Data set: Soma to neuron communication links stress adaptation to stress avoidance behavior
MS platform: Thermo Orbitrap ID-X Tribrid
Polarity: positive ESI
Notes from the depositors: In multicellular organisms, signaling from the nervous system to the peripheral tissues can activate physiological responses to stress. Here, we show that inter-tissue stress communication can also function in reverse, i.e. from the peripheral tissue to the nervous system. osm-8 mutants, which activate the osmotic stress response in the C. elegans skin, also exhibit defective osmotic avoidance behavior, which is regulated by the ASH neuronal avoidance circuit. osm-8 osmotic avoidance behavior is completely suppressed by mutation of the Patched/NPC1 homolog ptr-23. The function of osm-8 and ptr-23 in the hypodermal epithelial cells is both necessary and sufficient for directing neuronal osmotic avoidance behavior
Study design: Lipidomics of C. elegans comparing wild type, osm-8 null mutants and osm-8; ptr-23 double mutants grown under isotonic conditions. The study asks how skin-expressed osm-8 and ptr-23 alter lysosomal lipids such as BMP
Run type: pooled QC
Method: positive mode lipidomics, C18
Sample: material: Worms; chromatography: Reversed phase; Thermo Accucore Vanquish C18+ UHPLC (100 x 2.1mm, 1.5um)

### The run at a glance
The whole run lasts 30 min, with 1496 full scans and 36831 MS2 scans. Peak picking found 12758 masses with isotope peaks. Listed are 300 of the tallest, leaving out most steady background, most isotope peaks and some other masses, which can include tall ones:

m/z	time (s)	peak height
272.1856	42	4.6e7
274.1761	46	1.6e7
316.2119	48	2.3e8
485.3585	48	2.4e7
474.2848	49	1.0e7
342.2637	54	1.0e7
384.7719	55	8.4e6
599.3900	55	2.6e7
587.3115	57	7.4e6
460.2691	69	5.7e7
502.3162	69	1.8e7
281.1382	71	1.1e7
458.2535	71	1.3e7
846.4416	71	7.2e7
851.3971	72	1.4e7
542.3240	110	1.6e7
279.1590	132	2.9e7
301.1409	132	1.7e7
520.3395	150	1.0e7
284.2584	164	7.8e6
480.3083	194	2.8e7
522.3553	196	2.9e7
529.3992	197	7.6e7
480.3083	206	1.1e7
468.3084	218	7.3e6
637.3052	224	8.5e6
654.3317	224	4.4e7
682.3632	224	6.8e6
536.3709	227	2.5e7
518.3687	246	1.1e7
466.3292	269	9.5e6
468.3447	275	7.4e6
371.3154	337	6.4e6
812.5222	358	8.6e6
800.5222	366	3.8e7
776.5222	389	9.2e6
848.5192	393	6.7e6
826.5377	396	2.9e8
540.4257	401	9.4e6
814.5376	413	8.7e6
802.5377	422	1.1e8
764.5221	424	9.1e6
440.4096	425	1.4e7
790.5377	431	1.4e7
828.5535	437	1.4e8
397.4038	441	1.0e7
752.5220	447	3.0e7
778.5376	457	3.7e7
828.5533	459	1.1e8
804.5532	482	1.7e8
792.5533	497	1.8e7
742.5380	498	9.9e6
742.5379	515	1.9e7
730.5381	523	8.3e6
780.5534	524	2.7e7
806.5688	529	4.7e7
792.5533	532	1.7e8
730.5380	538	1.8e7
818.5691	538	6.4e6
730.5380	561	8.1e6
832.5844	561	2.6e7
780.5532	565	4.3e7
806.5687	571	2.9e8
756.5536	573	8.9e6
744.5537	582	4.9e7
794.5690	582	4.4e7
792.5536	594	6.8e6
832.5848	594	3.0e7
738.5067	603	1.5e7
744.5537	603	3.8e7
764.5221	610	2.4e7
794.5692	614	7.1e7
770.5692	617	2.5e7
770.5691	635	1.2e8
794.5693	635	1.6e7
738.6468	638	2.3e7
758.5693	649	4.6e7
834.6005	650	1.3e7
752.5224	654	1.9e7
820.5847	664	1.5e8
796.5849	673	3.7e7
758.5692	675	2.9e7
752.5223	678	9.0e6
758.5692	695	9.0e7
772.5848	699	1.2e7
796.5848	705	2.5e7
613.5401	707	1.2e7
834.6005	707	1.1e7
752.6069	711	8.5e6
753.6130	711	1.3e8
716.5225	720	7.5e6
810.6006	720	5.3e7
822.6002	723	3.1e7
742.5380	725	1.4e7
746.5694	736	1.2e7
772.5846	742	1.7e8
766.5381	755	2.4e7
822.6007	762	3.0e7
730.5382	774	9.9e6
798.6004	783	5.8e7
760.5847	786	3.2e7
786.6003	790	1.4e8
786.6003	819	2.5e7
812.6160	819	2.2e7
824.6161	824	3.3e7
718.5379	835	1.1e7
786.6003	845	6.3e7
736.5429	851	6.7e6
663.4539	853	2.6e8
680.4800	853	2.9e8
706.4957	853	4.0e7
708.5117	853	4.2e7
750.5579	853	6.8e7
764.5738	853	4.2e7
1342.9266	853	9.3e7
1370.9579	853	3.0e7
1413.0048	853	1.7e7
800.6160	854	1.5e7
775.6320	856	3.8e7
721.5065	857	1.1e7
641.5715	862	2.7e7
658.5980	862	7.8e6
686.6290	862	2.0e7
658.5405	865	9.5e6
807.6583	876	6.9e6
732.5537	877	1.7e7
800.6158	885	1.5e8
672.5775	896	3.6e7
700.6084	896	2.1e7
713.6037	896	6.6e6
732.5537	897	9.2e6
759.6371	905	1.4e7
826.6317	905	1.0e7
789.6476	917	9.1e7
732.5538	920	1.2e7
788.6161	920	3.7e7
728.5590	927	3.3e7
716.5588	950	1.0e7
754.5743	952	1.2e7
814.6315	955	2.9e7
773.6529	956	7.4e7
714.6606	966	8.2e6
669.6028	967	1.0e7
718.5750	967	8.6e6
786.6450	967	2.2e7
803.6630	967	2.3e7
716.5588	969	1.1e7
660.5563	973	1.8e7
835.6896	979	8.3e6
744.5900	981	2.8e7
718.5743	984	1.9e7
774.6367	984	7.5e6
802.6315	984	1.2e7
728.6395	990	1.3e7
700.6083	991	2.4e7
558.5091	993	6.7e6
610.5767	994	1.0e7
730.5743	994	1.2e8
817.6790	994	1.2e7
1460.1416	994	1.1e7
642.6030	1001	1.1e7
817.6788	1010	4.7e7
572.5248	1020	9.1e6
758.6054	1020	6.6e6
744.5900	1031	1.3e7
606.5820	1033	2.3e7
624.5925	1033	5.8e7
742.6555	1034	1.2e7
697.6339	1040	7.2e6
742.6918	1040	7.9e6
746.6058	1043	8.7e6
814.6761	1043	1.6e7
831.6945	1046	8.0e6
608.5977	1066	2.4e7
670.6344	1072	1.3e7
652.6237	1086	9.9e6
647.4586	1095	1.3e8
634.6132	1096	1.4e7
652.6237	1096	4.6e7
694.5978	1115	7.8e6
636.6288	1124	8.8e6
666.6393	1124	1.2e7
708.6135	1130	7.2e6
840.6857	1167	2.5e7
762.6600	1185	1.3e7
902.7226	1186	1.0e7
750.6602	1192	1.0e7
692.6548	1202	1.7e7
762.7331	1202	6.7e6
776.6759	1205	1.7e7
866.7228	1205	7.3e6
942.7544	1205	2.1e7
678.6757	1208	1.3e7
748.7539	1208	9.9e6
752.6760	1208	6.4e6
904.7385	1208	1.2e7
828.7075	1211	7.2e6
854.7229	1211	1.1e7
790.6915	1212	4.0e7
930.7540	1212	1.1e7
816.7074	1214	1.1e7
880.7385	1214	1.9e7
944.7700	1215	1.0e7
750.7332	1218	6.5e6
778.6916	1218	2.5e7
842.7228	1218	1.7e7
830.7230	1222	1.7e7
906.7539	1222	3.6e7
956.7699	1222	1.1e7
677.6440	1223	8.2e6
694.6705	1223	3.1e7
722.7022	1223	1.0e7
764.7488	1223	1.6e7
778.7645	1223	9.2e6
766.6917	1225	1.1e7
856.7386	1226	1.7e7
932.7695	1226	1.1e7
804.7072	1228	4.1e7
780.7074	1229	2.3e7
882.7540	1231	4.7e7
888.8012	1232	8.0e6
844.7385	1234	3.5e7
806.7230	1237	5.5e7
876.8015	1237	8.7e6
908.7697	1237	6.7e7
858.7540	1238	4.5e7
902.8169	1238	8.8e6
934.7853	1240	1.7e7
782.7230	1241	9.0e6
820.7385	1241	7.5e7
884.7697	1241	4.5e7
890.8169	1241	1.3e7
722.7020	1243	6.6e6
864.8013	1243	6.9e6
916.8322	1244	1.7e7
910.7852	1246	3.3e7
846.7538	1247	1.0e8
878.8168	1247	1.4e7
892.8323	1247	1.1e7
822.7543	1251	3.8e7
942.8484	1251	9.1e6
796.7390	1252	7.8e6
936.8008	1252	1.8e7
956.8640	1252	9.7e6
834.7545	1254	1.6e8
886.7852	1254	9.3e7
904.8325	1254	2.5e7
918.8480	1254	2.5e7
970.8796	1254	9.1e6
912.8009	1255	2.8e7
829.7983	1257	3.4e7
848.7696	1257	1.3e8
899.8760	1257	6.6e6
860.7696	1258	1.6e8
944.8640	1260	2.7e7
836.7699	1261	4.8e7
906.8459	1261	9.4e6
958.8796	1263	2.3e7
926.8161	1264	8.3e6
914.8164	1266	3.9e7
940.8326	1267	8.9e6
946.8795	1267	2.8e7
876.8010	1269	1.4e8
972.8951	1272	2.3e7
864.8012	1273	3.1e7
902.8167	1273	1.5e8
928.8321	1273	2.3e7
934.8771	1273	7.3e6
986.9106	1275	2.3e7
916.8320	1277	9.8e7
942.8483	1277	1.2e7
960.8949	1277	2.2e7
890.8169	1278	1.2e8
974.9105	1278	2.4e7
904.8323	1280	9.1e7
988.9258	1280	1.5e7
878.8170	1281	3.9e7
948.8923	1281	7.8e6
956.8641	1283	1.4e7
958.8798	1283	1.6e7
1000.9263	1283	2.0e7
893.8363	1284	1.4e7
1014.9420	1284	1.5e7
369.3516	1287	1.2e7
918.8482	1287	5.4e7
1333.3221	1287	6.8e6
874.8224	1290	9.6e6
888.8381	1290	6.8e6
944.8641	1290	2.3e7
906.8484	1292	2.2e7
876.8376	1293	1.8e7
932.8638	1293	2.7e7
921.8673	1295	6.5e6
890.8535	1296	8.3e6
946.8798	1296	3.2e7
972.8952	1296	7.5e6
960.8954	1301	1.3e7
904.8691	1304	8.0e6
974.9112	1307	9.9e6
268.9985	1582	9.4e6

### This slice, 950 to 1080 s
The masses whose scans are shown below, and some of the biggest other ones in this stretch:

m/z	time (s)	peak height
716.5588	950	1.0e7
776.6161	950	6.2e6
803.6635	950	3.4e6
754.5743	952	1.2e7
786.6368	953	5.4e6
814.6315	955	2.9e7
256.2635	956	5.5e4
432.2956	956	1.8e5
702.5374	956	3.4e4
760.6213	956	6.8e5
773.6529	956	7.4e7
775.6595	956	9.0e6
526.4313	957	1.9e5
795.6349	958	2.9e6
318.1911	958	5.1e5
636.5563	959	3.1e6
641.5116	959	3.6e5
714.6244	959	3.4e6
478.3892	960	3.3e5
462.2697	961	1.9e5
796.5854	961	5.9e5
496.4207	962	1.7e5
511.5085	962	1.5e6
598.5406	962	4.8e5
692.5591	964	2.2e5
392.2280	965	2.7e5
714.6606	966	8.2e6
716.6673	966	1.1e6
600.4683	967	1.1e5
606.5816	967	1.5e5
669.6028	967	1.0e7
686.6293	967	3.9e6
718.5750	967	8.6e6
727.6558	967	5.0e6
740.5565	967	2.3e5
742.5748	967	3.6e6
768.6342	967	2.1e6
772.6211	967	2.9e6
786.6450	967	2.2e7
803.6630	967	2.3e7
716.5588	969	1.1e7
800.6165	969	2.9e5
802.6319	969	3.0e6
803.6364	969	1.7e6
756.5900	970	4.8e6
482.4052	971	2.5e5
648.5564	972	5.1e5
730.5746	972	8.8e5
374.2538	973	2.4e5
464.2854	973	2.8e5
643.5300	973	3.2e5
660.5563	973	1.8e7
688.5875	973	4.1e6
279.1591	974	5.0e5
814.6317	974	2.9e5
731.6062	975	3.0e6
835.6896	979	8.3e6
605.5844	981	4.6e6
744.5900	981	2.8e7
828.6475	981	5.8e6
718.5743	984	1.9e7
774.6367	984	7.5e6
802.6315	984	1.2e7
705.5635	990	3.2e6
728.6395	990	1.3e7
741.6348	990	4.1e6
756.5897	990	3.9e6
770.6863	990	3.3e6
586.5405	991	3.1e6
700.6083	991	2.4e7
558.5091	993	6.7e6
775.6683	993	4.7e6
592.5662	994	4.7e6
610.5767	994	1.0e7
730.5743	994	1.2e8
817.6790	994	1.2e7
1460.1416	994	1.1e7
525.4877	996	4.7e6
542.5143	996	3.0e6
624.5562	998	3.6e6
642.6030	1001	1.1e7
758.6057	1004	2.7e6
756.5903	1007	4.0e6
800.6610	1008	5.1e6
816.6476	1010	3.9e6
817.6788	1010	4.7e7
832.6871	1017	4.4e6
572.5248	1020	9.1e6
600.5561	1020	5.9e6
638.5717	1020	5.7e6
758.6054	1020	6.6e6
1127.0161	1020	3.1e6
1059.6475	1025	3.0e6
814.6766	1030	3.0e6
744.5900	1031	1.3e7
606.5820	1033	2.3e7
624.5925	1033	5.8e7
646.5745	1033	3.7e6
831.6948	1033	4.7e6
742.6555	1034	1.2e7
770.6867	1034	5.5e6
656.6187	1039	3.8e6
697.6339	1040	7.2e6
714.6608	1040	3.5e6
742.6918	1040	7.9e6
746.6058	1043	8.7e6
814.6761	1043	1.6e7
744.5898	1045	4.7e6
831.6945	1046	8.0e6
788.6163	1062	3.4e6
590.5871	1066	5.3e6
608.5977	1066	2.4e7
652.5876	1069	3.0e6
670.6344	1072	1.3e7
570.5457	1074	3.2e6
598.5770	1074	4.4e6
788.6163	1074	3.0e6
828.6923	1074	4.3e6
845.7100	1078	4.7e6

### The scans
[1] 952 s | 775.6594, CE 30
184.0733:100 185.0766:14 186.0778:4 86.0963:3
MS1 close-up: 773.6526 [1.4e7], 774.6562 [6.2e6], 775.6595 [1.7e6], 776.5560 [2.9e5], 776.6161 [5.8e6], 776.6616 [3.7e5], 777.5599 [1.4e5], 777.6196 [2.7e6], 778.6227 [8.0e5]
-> A weak lead: SM 39:1;O2, C44H89N2O6P, [M+H]+. What was isolated is the M+2 isotope of that ion. Estimated probability 0.69.

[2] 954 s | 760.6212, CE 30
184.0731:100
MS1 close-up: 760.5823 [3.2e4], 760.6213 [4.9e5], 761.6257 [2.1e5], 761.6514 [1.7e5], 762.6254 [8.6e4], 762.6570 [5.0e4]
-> Lipid PC O-35:1 (C43H86NO7P, [M+H]+); chains and positions are not fixed. Estimated probability 0.93.
Assigned peaks:
  184.0731 C5H15NO4P+

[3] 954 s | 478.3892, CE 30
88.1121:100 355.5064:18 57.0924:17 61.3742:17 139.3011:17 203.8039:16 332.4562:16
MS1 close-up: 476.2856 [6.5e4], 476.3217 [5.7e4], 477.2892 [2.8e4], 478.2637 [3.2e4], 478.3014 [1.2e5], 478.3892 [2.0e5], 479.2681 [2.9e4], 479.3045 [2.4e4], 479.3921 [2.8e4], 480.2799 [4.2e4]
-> The ion is C29H52NO4+. This scan alone may not settle the call. Some main peaks are unassigned, so the spectrum may be mixed.

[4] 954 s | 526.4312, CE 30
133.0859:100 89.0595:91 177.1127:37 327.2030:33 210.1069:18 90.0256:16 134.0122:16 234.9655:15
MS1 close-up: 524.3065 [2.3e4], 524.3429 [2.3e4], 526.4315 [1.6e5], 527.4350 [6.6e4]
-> C27H60NO8+; most likely C27H56O8 as [M+NH4]+. No structure assigned. Estimated probability 0.96. Likely class: Organooxygen compounds.
Candidates for C27H56O8 [M+NH4]+, with the chance of each:
  CCCCCCCCCCCCCOCCOCCOCCOCCOCCOCCOCCO, p=19%
  CCCCCCCCCCCC(C)OCCOCCOCCOCCOCCOCCOCCO (in silico), p=10%
  something else, p=71%

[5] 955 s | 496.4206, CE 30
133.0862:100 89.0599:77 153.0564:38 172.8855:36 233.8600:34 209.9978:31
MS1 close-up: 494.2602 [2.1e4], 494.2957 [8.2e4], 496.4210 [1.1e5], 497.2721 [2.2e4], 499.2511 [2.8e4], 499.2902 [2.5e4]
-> Best ion formula, uncertain: C26H58NO7+. Estimated probability 0.51.
Candidates for C26H54O7 [M+NH4]+, with the chance of each:
  3,6,9,12,15,18-Hexaoxadotriacontan-1-ol, CCCCCCCCCCCCCCOCCOCCOCCOCCOCCOCCO, p=16%
  something else, p=84%

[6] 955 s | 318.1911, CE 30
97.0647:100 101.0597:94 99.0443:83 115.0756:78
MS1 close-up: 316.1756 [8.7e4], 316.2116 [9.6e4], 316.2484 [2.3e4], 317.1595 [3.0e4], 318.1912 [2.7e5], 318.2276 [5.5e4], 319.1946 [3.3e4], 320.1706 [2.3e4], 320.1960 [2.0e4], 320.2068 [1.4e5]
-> The ion is C15H28NO6+. Estimated probability 0.93.
Assigned peaks:
  115.0756 C6H11O2+
  101.0597 C5H9O2+
  99.0443 C5H7O2+
  97.0647 C6H9O+

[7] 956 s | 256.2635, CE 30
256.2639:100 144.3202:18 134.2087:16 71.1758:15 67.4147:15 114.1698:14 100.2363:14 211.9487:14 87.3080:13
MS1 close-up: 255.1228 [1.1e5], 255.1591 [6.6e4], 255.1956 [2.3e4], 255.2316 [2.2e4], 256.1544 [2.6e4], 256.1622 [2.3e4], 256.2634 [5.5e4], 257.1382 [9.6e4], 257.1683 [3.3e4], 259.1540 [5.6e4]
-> Best ion formula, uncertain: C16H34NO+. May be an in-source fragment. Some main peaks are unassigned, so the spectrum may be mixed.

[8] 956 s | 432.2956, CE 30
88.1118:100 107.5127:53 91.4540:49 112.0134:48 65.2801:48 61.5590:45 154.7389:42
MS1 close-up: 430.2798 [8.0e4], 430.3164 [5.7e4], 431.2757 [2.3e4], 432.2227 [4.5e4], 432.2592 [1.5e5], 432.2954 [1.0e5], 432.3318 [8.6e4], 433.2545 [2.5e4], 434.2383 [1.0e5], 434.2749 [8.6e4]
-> Best ion formula, uncertain: C22H42NO7+. This scan alone may not settle the call. Some main peaks are unassigned, so the spectrum may be mixed. The spectrum may be mixed.

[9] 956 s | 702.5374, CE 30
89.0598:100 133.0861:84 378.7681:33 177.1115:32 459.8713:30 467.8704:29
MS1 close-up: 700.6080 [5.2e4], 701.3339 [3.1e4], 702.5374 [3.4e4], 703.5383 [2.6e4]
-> C35H76NO12+; most likely C35H72O12 as [M+NH4]+. No structure assigned. Estimated probability 0.78.
Candidates for C35H72O12 [M+NH4]+, with the chance of each:
  CCCCCCCCCCCCCOCCOCCOCCOCCOCCOCCOCCOCCOCCOCCOCCO, p=49%
  CC(C)CCCCCCCCCCOCCOCCOCCOCCOCCOCCOCCOCCOCCOCCOCCO, p=3%
  something else, p=48%
Assigned peaks:
  177.1115 C8H17O4+
  133.0861 C6H13O3+
  89.0598 C4H9O2+

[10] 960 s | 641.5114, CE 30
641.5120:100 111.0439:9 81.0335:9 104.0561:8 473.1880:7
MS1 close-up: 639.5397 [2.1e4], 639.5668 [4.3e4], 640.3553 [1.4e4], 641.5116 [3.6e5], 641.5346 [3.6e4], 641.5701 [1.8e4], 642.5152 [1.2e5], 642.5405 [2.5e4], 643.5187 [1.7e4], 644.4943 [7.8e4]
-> Best ion formula, uncertain: C39H70NaO5+.
Assigned peaks:
  641.5120 precursor
  111.0439 C6H7O2+
  81.0335 C5H5O+

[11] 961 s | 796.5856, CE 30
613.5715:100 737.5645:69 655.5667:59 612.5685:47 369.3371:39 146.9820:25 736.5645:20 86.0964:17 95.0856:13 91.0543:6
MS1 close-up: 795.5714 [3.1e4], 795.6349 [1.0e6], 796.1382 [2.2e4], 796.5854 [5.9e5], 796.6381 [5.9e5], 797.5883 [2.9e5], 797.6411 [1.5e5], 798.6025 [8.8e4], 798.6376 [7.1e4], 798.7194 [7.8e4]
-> C45H83NO8P+; most likely C45H82NO8P as [M+H]+. No structure assigned. Estimated probability 0.98. Likely class: Glycerophospholipids.
Assigned peaks:
  736.5645 C43H79NO6P+
  655.5667 C43H75O4+
  95.0856 C7H11+
  91.0543 C7H7+
  86.0964 C5H12N+

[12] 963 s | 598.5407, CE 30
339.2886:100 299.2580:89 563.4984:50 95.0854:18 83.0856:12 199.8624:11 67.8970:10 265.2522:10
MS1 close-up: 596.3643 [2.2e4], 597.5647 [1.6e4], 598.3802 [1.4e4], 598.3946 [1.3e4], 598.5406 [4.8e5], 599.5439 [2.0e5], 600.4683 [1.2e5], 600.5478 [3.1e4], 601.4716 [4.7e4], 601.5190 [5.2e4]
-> Best ion formula, uncertain: C36H72NO5+.
Assigned peaks:
  339.2886 C21H39O3+
  299.2580 C18H35O3+
  265.2522 C18H33O+
  95.0854 C7H11+
  83.0856 C6H11+

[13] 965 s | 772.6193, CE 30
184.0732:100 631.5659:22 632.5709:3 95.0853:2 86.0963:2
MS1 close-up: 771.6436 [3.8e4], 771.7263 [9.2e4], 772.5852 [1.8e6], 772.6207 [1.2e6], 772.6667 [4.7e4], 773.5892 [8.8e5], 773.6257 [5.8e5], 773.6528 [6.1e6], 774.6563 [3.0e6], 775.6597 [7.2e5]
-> Lipid PC O-36:2 (C44H86NO7P, [M+H]+); chains and positions are not fixed. Estimated probability 0.99.
Assigned peaks:
  631.5659 C41H75O4+
  184.0732 C5H15NO4P+

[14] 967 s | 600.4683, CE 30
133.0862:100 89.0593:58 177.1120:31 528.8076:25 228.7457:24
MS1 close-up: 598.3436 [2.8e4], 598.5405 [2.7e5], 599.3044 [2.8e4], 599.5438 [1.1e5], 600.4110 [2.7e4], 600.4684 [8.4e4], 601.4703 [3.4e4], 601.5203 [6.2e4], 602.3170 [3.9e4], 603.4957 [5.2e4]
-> [M+NH4]+ of C30H62O10; probably Polidocanol, CCCCCCCCCCCCOCCOCCOCCOCCOCCOCCOCCOCCOCCO or a near isomer. Estimated probability 0.76. Likely class: Organooxygen compounds.
Candidates for C30H62O10 [M+NH4]+, with the chance of each:
  Polidocanol, CCCCCCCCCCCCOCCOCCOCCOCCOCCOCCOCCOCCOCCO, p=32%
  CCCCCCOCCOCCOCCOCCOCCOCCOCCOCCOCCOCCCCCC, p=6%
  something else, p=62%
Assigned peaks:
  177.1120 C8H17O4+
  133.0862 C6H13O3+
  89.0593 C4H9O2+

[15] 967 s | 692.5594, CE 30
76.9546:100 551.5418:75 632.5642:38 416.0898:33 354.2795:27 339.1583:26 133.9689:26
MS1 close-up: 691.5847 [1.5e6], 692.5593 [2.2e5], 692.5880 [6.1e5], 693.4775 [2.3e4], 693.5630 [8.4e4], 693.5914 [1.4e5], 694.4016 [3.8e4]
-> Likely inorganic or metal-containing ion. Estimated probability 0.80. The spectrum may be mixed.

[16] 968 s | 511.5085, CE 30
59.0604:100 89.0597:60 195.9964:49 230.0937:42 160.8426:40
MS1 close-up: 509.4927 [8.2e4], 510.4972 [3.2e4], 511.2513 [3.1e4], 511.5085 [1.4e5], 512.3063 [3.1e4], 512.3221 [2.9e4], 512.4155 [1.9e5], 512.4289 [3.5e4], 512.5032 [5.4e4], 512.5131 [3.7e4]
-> Best ion formula, uncertain: C33H67O3+. This scan alone may not settle the call. Some main peaks are unassigned, so the spectrum may be mixed.

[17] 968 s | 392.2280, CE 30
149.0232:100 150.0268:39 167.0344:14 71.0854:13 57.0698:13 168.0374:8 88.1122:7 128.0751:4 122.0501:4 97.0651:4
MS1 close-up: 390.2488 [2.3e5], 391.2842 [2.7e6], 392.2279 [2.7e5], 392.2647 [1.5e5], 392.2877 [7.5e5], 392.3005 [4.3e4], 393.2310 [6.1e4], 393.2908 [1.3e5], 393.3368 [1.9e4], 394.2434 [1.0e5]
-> Best ion formula, uncertain: C18H34NO8+. This spectrum alone may not be enough to confirm it. Estimated probability 0.73. The spectrum may be mixed.
Assigned peaks:
  167.0344 C8H7O4+
  149.0232 C8H5O3+
  97.0651 C6H9O+
  71.0854 C5H11+
  57.0698 C4H9+

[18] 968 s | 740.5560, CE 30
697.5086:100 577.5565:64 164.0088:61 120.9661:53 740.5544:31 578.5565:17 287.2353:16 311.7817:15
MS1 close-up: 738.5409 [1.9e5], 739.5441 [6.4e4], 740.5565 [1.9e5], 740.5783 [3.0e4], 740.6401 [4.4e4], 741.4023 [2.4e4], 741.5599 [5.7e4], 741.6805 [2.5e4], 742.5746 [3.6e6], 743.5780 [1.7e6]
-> Best ion formula, uncertain: C40H80NNaO7P+.

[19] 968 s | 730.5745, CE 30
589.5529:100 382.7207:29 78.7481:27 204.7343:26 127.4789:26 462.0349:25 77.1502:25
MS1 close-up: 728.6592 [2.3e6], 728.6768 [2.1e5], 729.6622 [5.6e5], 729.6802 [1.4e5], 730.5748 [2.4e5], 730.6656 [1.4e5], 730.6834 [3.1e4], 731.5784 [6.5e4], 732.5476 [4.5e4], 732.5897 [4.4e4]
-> The ion is C41H81NO7P+. Some main peaks are unassigned, so the spectrum may be mixed.

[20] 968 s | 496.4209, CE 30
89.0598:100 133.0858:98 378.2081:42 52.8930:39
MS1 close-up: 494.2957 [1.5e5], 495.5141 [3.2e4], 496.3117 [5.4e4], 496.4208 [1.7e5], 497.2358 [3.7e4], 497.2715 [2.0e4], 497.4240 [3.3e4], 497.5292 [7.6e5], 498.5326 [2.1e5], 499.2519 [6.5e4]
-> Best ion formula, uncertain: C26H58NO7+. Estimated probability 0.62.
Candidates for C26H54O7 [M+NH4]+, with the chance of each:
  3,6,9,12,15,18-Hexaoxadotriacontan-1-ol, CCCCCCCCCCCCCCOCCOCCOCCOCCOCCOCCO, p=18%
  something else, p=82%

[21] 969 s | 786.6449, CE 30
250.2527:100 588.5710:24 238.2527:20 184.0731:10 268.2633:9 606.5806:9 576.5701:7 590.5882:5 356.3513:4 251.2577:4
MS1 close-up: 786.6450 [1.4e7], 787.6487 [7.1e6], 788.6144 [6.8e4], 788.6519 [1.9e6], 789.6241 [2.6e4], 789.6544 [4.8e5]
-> Lipid HexCer 39:1;O3 (C45H87NO9, [M+H]+); chains and positions are not fixed. Estimated probability 0.96.
Assigned peaks:
  606.5806 C39H76NO3+
  588.5710 C39H74NO2+
  576.5701 C38H74NO2+
  268.2633 C17H34NO+
  250.2527 C17H32N+
  238.2527 C16H32N+

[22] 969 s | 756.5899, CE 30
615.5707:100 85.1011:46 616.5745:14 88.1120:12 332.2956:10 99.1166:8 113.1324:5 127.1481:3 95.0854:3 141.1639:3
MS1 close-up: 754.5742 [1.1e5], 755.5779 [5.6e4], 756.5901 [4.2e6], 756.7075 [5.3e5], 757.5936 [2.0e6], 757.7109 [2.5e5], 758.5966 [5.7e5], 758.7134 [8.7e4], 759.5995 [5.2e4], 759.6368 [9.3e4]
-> C43H83NO7P+; most likely C43H82NO7P as [M+H]+. No structure assigned. Estimated probability 0.99.
Assigned peaks:
  615.5707 C41H75O3+
  113.1324 C8H17+
  99.1166 C7H15+
  88.1120 C5H14N+
  85.1011 C6H13+

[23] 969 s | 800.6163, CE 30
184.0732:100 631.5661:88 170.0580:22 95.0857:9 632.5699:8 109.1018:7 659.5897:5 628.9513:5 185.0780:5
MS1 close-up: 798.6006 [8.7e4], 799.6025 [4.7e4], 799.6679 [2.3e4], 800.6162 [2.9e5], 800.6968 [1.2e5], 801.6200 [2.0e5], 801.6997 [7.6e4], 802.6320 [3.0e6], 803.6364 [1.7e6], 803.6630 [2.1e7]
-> The ion is C45H87NO8P+. Estimated probability 0.99. Likely class: Glycerophospholipids.
Assigned peaks:
  631.5661 C41H75O4+
  184.0732 C5H15NO4P+
  170.0580 C4H13NO4P+
  109.1018 C8H13+
  95.0857 C7H11+

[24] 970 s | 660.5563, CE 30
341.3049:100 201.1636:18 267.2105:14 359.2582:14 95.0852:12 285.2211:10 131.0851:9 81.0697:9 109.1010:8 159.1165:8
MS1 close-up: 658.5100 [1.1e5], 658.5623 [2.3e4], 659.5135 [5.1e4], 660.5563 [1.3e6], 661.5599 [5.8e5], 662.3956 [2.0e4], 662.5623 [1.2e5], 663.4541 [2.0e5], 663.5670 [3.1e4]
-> diacylglycerol; DG 18:0_20:5; C41H70O5; [M+NH4]+.
Assigned peaks:
  359.2582 C23H35O3+
  341.3049 C21H41O3+
  285.2211 C20H29O+
  267.2105 C20H27+
  201.1636 C15H21+
  159.1165 C12H15+
  131.0851 C10H11+
  109.1010 C8H13+
  95.0852 C7H11+
  81.0697 C6H9+

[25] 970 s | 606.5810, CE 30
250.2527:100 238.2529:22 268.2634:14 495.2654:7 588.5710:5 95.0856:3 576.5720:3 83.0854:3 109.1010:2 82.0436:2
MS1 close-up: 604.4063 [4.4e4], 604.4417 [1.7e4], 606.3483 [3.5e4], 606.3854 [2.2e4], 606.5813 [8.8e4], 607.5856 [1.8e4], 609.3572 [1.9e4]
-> The ion is C39H76NO3+. Estimated probability 1.00. Likely class: Sphingolipids.
Assigned peaks:
  588.5710 C39H74NO2+
  268.2634 C17H34NO+
  250.2527 C17H32N+
  238.2529 C16H32N+

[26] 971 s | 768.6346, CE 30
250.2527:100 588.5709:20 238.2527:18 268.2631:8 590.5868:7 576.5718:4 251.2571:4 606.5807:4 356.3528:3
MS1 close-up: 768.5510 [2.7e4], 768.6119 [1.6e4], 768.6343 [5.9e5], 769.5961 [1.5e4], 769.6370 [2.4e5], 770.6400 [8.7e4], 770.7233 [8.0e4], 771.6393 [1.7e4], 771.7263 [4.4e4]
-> Appears at about the same time as scan 21, and together they fit one molecule, C45H87NO9, as [M+H]+ there and [M+H-H2O]+ here. The ion is then C45H86NO8+.
Assigned peaks:
  590.5868 C39H76NO2+
  588.5709 C39H74NO2+
  576.5718 C38H74NO2+
  268.2631 C17H34NO+
  250.2527 C17H32N+
  238.2527 C16H32N+

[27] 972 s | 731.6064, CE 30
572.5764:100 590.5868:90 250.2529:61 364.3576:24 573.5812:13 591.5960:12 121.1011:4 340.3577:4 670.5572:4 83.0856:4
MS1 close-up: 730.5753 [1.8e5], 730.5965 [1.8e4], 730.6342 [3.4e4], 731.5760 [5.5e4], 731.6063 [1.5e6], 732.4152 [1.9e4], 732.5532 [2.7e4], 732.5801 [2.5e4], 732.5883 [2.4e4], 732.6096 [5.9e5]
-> The ion is C41H84N2O6P+. Estimated probability 1.00. Likely class: Organic phosphoric acids and derivatives.
Assigned peaks:
  590.5868 C39H76NO2+
  572.5764 C39H74NO+
  364.3576 C24H46NO+
  340.3577 C22H46NO+
  250.2529 C17H32N+
  121.1011 C9H13+

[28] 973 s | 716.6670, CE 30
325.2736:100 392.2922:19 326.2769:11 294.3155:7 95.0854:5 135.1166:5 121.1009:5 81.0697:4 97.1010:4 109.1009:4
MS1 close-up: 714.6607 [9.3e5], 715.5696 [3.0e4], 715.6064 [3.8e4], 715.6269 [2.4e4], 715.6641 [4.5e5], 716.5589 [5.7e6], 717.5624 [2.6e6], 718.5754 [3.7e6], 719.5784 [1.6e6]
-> Fragments with one fitting formula: 95.0854 C7H11+. Tentative formulas, best first: C43H91NO4P+ 0.11. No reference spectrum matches. The spectrum may be mixed.

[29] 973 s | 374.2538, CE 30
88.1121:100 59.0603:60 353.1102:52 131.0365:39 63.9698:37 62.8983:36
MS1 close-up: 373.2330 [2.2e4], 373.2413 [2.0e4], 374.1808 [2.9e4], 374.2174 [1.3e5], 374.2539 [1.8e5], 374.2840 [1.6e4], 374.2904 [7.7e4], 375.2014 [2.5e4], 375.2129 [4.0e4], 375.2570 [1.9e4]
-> Best ion formula, uncertain: C19H36NO6+. This scan alone may not settle the call. Some main peaks are unassigned, so the spectrum may be mixed. The spectrum may be mixed.

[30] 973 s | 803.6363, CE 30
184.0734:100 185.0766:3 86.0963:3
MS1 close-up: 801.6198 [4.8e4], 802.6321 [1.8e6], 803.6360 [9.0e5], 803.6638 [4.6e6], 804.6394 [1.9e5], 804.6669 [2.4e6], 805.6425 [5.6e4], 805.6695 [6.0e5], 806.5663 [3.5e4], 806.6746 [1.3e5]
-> Likely the lipid PC 37:1 (C45H88NO8P, [M+H]+). What was isolated is the M+1 isotope of that ion. Estimated probability 0.78. The spectrum may be mixed.

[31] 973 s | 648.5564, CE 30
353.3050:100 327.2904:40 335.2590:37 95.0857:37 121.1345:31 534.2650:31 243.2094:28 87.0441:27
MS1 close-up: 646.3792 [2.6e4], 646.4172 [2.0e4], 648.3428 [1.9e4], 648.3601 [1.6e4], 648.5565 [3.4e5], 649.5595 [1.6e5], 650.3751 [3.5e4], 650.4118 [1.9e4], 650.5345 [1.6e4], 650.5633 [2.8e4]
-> Best ion formula, uncertain: C40H74NO5+.
Assigned peaks:
  353.3050 C22H41O3+
  243.2094 C18H27+
  95.0857 C7H11+
  87.0441 C4H7O2+

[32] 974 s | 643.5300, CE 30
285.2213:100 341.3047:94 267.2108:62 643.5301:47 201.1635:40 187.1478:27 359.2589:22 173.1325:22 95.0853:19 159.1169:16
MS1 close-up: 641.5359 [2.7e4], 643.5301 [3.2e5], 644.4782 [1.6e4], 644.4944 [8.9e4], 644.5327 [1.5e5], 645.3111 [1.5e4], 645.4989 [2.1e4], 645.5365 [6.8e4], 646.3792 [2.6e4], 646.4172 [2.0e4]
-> Elutes with scan 24, and together they fit one molecule, C41H70O5, as [M+NH4]+ there and [M+H]+ here. So this ion is probably C41H71O5+.
Assigned peaks:
  643.5301 precursor
  341.3047 C21H41O3+
  285.2213 C20H29O+
  267.2108 C20H27+
  201.1635 C15H21+
  187.1478 C14H19+
  173.1325 C13H17+
  159.1169 C12H15+
  95.0853 C7H11+

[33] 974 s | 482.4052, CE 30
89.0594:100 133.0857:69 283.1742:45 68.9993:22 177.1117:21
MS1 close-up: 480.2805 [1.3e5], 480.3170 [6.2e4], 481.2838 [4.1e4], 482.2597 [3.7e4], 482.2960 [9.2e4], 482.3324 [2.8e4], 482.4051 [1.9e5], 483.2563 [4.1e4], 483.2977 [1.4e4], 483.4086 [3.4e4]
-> Tentatively CCCCCCCCCCCCCOCCOCCOCCOCCOCCOCCO or a related isomer (C25H52O7, [M+NH4]+). Estimated probability 0.52.
Candidates for C25H52O7 [M+NH4]+, with the chance of each:
  CCCCCCCCCCCCCOCCOCCOCCOCCOCCOCCO, p=45%
  something else, p=55%
Assigned peaks:
  283.1742 C12H27O7+

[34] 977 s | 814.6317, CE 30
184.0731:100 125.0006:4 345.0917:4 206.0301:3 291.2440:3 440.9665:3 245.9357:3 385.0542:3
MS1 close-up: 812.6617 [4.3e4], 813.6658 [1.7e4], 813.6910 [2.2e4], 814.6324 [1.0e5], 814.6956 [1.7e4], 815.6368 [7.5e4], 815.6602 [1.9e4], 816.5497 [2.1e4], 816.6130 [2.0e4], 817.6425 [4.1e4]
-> Fragments are those of a phosphatidylcholine. Mass fits PC 38:2, C46H88NO8P, as [M+H]+. Only the total of carbons and double bonds is known.
Assigned peaks:
  184.0731 C5H15NO4P+

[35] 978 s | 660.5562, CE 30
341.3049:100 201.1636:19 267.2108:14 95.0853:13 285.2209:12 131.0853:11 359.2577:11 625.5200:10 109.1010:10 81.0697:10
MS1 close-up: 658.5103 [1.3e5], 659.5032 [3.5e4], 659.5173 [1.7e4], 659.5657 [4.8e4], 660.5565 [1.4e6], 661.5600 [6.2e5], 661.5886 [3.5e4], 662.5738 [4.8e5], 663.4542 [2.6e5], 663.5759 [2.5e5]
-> DG 18:0_20:5, C41H70O5, [M+NH4]+; diacylglycerol by its class-specific fragments.
Assigned peaks:
  359.2577 C23H35O3+
  341.3049 C21H41O3+
  285.2209 C20H29O+
  267.2108 C20H27+
  201.1636 C15H21+
  131.0853 C10H11+
  109.1010 C8H13+
  95.0853 C7H11+
  81.0697 C6H9+

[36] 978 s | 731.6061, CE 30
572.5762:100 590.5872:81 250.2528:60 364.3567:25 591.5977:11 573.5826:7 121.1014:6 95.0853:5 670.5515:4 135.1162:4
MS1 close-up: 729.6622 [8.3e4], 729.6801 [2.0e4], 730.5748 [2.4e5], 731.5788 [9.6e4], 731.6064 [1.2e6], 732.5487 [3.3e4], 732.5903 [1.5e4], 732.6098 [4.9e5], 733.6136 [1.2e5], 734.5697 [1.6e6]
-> The ion is C41H84N2O6P+. Estimated probability 1.00.
Assigned peaks:
  670.5515 C39H77NO5P+
  590.5872 C39H76NO2+
  572.5762 C39H74NO+
  364.3567 C24H46NO+
  250.2528 C17H32N+
  121.1014 C9H13+
  95.0853 C7H11+

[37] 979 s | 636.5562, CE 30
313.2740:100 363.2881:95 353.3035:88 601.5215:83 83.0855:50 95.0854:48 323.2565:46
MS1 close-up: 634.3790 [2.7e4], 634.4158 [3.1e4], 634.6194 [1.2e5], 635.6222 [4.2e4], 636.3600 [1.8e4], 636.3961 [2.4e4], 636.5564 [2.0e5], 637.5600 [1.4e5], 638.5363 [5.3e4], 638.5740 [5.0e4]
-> Fragments are those of a diacylglycerol. Mass fits DG 36:3, C39H70O5, as [M+NH4]+.
Assigned peaks:
  363.2881 C23H39O3+
  353.3035 C22H41O3+
  313.2740 C19H37O3+
  95.0854 C7H11+
  83.0855 C6H11+

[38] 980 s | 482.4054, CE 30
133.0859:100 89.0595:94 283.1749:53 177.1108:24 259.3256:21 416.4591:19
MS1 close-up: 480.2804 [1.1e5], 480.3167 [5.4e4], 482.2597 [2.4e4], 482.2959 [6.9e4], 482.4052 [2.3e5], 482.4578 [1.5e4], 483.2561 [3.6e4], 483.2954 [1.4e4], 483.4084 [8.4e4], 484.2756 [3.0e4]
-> C25H56NO7+; most likely C25H52O7 as [M+NH4]+. No structure assigned. Estimated probability 0.92. Likely class: Organooxygen compounds.
Candidates for C25H52O7 [M+NH4]+, with the chance of each:
  CCCCCCCCCCCCCOCCOCCOCCOCCOCCOCCO, p=28%
  CCCCCCCCCCCC(C)OCCOCCOCCOCCOCCOCCO (in silico), p=6%
  something else, p=66%
Assigned peaks:
  283.1749 C12H27O7+

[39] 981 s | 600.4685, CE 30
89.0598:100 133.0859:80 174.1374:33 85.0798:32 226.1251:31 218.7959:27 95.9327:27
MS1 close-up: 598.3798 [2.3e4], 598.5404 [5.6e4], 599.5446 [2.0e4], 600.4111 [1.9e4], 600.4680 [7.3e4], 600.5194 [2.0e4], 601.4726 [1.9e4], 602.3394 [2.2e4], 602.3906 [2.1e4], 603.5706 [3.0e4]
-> [M+NH4]+ of C30H62O10: Polidocanol, CCCCCCCCCCCCOCCOCCOCCOCCOCCOCCOCCOCCOCCO, or an isomer much like it. Estimated probability 0.92.
Candidates for C30H62O10 [M+NH4]+, with the chance of each:
  Polidocanol, CCCCCCCCCCCCOCCOCCOCCOCCOCCOCCOCCOCCOCCO, p=47%
  CCCCCCCOCCOCCOCCOCCOCCOCCOCCOCCOCCOCCCCC, p=6%
  CCCCCCOCCOCCOCCOCCOCCOCCOCCOCCOCCOCCCCCC, p=5%
  something else, p=42%
Assigned peaks:
  133.0859 C6H13O3+
  89.0598 C4H9O2+

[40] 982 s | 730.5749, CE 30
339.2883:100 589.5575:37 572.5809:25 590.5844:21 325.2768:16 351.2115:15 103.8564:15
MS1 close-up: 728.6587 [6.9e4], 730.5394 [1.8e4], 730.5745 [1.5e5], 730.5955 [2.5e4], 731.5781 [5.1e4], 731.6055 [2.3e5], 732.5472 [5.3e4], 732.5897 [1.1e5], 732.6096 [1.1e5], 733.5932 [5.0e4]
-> C41H81NO7P+; most likely C41H80NO7P as [M+H]+. No structure assigned. Estimated probability 0.91. Likely class: Glycerophospholipids.
Assigned peaks:
  590.5844 C39H76NO2+
  339.2883 C21H39O3+
  325.2768 C23H35N+•

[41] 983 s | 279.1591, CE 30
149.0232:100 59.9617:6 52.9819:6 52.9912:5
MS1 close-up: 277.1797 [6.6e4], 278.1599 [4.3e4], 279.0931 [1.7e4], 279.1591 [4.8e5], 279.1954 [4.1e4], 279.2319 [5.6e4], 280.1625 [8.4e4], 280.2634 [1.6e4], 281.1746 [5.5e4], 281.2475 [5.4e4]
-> The ion is C16H23O4+. Estimated probability 1.00. Likely class: Benzene and substituted derivatives.
Candidates for C16H22O4 [M+H]+, with the chance of each:
  Dibutyl phthalate, CCCCOC(=O)c1ccccc1C(=O)OCCCC, p=26%
  Octyl hydrogen phthalate, CCCCCCCCOC(=O)c1ccccc1C(=O)O, p=4%
  Diisobutyl phthalate, CC(C)COC(=O)c1ccccc1C(=O)OCC(C)C, p=4%
  something else, p=66%
Assigned peaks:
  149.0232 C8H5O3+

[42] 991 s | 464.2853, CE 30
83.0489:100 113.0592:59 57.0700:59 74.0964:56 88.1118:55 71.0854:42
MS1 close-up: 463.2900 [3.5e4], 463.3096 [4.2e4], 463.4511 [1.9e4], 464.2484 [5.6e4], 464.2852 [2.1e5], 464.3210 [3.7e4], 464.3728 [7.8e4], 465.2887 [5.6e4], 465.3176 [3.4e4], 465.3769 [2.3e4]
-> Best ion formula, uncertain: C22H42NO9+. This ion alone may not settle the call. Estimated probability 0.83.
Assigned peaks:
  113.0592 C6H9O2+
  88.1118 C5H14N+
  83.0489 C5H7O+
  74.0964 C4H12N+
  71.0854 C5H11+
  57.0700 C4H9+

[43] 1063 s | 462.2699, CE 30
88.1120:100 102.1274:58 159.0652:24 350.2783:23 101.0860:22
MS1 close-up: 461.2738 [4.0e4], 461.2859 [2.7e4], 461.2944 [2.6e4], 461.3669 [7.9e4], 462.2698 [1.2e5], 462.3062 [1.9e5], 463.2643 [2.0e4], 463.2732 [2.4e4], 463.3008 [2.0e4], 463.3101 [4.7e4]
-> Fragments with one fitting formula: 159.0652 C7H11O4+, 102.1274 C6H16N+, 88.1120 C5H14N+. Formula: undetermined. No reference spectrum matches. The spectrum may be mixed.

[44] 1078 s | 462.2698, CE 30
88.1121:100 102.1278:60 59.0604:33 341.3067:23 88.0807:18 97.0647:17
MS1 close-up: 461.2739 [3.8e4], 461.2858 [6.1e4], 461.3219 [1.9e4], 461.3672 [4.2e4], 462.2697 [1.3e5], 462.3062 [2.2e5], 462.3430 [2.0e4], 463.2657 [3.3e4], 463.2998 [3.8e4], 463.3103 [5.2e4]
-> Fragments with one fitting formula: 102.1278 C6H16N+, 97.0647 C6H9O+, 88.1121 C5H14N+, 59.0604 C2H7N2+. Formula: undetermined. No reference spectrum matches. The spectrum may be mixed.

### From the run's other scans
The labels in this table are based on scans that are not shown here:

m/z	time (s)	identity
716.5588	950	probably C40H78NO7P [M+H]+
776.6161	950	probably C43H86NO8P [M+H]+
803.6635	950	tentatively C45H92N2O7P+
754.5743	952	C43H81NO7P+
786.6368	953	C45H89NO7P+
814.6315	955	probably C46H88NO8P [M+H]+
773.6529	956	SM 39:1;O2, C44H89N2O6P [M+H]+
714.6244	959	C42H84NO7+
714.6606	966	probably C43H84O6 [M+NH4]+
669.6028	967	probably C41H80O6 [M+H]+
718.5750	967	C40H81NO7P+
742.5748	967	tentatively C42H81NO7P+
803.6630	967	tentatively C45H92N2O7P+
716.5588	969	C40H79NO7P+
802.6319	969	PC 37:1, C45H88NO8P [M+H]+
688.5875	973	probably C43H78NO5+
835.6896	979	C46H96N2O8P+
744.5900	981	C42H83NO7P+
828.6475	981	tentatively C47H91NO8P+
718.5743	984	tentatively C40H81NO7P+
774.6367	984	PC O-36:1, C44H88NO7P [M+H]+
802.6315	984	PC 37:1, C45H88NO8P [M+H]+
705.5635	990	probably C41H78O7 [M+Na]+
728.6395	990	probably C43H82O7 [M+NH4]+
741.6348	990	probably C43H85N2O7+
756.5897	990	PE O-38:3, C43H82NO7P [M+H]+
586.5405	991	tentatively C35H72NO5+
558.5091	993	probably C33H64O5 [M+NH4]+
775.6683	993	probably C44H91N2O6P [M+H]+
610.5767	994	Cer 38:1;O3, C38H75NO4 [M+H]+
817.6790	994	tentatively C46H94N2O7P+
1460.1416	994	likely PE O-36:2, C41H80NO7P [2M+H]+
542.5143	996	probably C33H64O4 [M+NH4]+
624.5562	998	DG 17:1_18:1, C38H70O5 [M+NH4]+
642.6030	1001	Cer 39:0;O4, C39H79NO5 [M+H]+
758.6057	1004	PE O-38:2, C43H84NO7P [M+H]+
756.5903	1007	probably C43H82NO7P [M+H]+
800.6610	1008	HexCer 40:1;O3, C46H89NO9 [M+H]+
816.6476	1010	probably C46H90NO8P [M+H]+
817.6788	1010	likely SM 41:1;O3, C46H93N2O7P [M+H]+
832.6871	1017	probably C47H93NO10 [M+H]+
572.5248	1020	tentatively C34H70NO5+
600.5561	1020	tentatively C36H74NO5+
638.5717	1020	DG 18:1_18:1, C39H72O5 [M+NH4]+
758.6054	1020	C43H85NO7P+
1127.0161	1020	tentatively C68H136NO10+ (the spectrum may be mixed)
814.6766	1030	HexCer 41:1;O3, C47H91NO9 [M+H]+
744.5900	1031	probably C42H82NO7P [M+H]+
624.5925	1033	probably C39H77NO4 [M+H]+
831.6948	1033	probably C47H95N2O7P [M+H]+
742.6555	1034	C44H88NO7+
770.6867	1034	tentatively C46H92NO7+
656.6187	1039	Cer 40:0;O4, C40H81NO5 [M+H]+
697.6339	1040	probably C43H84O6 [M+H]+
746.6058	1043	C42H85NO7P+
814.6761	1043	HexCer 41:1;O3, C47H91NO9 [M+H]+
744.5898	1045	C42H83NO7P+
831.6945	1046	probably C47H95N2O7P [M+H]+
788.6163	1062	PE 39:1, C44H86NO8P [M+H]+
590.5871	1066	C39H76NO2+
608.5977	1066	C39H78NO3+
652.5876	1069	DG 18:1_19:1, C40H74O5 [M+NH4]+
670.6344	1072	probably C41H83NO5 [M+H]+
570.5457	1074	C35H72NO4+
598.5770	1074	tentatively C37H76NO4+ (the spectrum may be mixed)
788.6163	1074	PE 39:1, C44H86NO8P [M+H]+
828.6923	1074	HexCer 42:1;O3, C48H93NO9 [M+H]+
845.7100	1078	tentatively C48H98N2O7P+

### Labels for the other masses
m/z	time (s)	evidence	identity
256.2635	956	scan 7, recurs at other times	tentatively C16H34NO+ (the spectrum may be mixed) (perhaps background, or a peak's tail)
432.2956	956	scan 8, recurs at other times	tentatively C22H42NO7+ (the spectrum may be mixed) (perhaps background, or a peak's tail)
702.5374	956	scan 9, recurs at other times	probably C35H72O12 [M+NH4]+ (perhaps background, or a peak's tail)
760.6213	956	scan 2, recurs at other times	PC O-35:1, C43H86NO7P [M+H]+ (perhaps background, or a peak's tail)
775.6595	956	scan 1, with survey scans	probably an isotope peak of 773.6529
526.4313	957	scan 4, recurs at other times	probably C27H56O8 [M+NH4]+ (perhaps background, or a peak's tail)
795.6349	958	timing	probably [M+Na]+ of the molecule that gives 773.6529 (SM 39:1;O2)
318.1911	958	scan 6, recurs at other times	C15H28NO6+ (perhaps background, or a peak's tail)
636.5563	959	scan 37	DG 36:3, C39H70O5 [M+NH4]+
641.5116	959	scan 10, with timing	probably [M+Na]+ of the molecule that gives 636.5563 (DG 36:3)
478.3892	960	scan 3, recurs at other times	probably C29H52NO4+ (the spectrum may be mixed) (perhaps background, or a peak's tail)
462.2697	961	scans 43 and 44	unassigned
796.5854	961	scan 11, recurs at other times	probably C45H82NO8P [M+H]+ (perhaps background, or a peak's tail)
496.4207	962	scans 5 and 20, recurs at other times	tentatively C26H58NO7+ (perhaps background, or a peak's tail)
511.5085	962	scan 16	tentatively C33H67O3+ (the spectrum may be mixed)
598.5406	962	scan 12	tentatively C36H72NO5+
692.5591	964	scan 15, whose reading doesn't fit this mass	unassigned
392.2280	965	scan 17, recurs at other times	tentatively C18H34NO8+ (the spectrum may be mixed) (perhaps background, or a peak's tail)
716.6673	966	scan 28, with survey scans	probably an isotope peak of 714.6606
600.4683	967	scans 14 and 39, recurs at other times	likely Polidocanol or an isomer, C30H62O10 [M+NH4]+, usually a lab contaminant (perhaps background, or a peak's tail)
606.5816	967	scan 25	C39H76NO3+
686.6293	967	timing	probably [M+NH4]+ of the molecule that gives 669.6028 (C41H80O6)
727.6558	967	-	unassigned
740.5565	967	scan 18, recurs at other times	tentatively C40H80NNaO7P+ (perhaps background, or a peak's tail)
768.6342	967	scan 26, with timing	probably [M+H-H2O]+ of the molecule that gives 786.6450 (HexCer 39:1;O3)
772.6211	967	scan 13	PC O-36:2, C44H86NO7P [M+H]+
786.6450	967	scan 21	HexCer 39:1;O3, C45H87NO9 [M+H]+
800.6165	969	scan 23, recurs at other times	C45H87NO8P+ (perhaps background, or a peak's tail)
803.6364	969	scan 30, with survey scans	probably an isotope peak of 802.6319
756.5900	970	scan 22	probably C43H82NO7P [M+H]+
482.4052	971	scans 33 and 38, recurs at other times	tentatively CCCCCCCCCCCCCOCCOCCOCCOCCOCCOCCO or an isomer, C25H52O7 [M+NH4]+, usually a lab contaminant (perhaps background, or a peak's tail)
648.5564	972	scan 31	tentatively C40H74NO5+
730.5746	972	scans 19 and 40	probably C41H80NO7P [M+H]+
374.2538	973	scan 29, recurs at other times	tentatively C19H36NO6+ (the spectrum may be mixed) (perhaps background, or a peak's tail)
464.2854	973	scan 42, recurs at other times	tentatively C22H42NO9+ (perhaps background, or a peak's tail)
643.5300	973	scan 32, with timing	probably [M+H]+ of the molecule that gives 660.5563 (DG 18:0_20:5)
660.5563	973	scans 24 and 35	DG 18:0_20:5, C41H70O5 [M+NH4]+
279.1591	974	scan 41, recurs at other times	C16H23O4+ (perhaps background, or a peak's tail)
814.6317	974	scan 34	PC 38:2, C46H88NO8P [M+H]+
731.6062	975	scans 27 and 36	C41H84N2O6P+
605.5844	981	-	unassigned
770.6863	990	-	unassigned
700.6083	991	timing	probably [M+NH4]+ of the molecule that gives 705.5635 (C41H78O7)
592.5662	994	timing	probably [M+H-H2O]+ of the molecule that gives 610.5767 (Cer 38:1;O3)
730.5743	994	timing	probably [M+H]+ of the molecule that gives 1460.1416 (likely PE O-36:2)
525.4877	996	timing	probably [M+H]+ of the molecule that gives 542.5143 (C33H64O4)
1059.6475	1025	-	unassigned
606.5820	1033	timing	probably [M+H-H2O]+ of the molecule that gives 624.5925 (C39H77NO4)
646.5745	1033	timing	probably [M+Na]+ of the molecule that gives 624.5925 (C39H77NO4)
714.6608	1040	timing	probably [M+NH4]+ of the molecule that gives 697.6339 (C43H84O6)
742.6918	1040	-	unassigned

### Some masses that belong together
- At 956 s, 2 masses probably come from one molecule, SM 39:1;O2 (C44H89N2O6P): 773.6529 [M+H]+ and 795.6349 [M+Na]+.
- At 959 s, 2 masses probably come from one molecule, DG 36:3 (C39H70O5): 636.5563 [M+NH4]+ and 641.5116 [M+Na]+.
- At 967 s, 2 masses probably come from one molecule, HexCer 39:1;O3 (C45H87NO9): 786.6450 [M+H]+ and 768.6342 [M+H-H2O]+.
- At 967 s, 2 masses probably come from one molecule, C41H80O6: 669.6028 [M+H]+ and 686.6293 [M+NH4]+.
- At 973 s, 2 masses probably come from one molecule, DG 18:0_20:5 (C41H70O5): 660.5563 [M+NH4]+ and 643.5300 [M+H]+.
- At 990 s, 2 masses probably come from one molecule, C41H78O7: 705.5635 [M+Na]+ and 700.6083 [M+NH4]+.
- At 994 s, 2 masses probably come from one molecule, Cer 38:1;O3 (C38H75NO4): 610.5767 [M+H]+ and 592.5662 [M+H-H2O]+.
- At 994 s, 2 masses probably come from one molecule, likely PE O-36:2 (C41H80NO7P): 1460.1416 [2M+H]+ and 730.5743 [M+H]+.
- At 996 s, 2 masses probably come from one molecule, C33H64O4: 542.5143 [M+NH4]+ and 525.4877 [M+H]+.
- At 1033 s, 3 masses probably come from one molecule, C39H77NO4: 624.5925 [M+H]+, 646.5745 [M+Na]+ and 606.5820 [M+H-H2O]+.
- At 1040 s, 2 masses probably come from one molecule, C43H84O6: 697.6339 [M+H]+ and 714.6608 [M+NH4]+.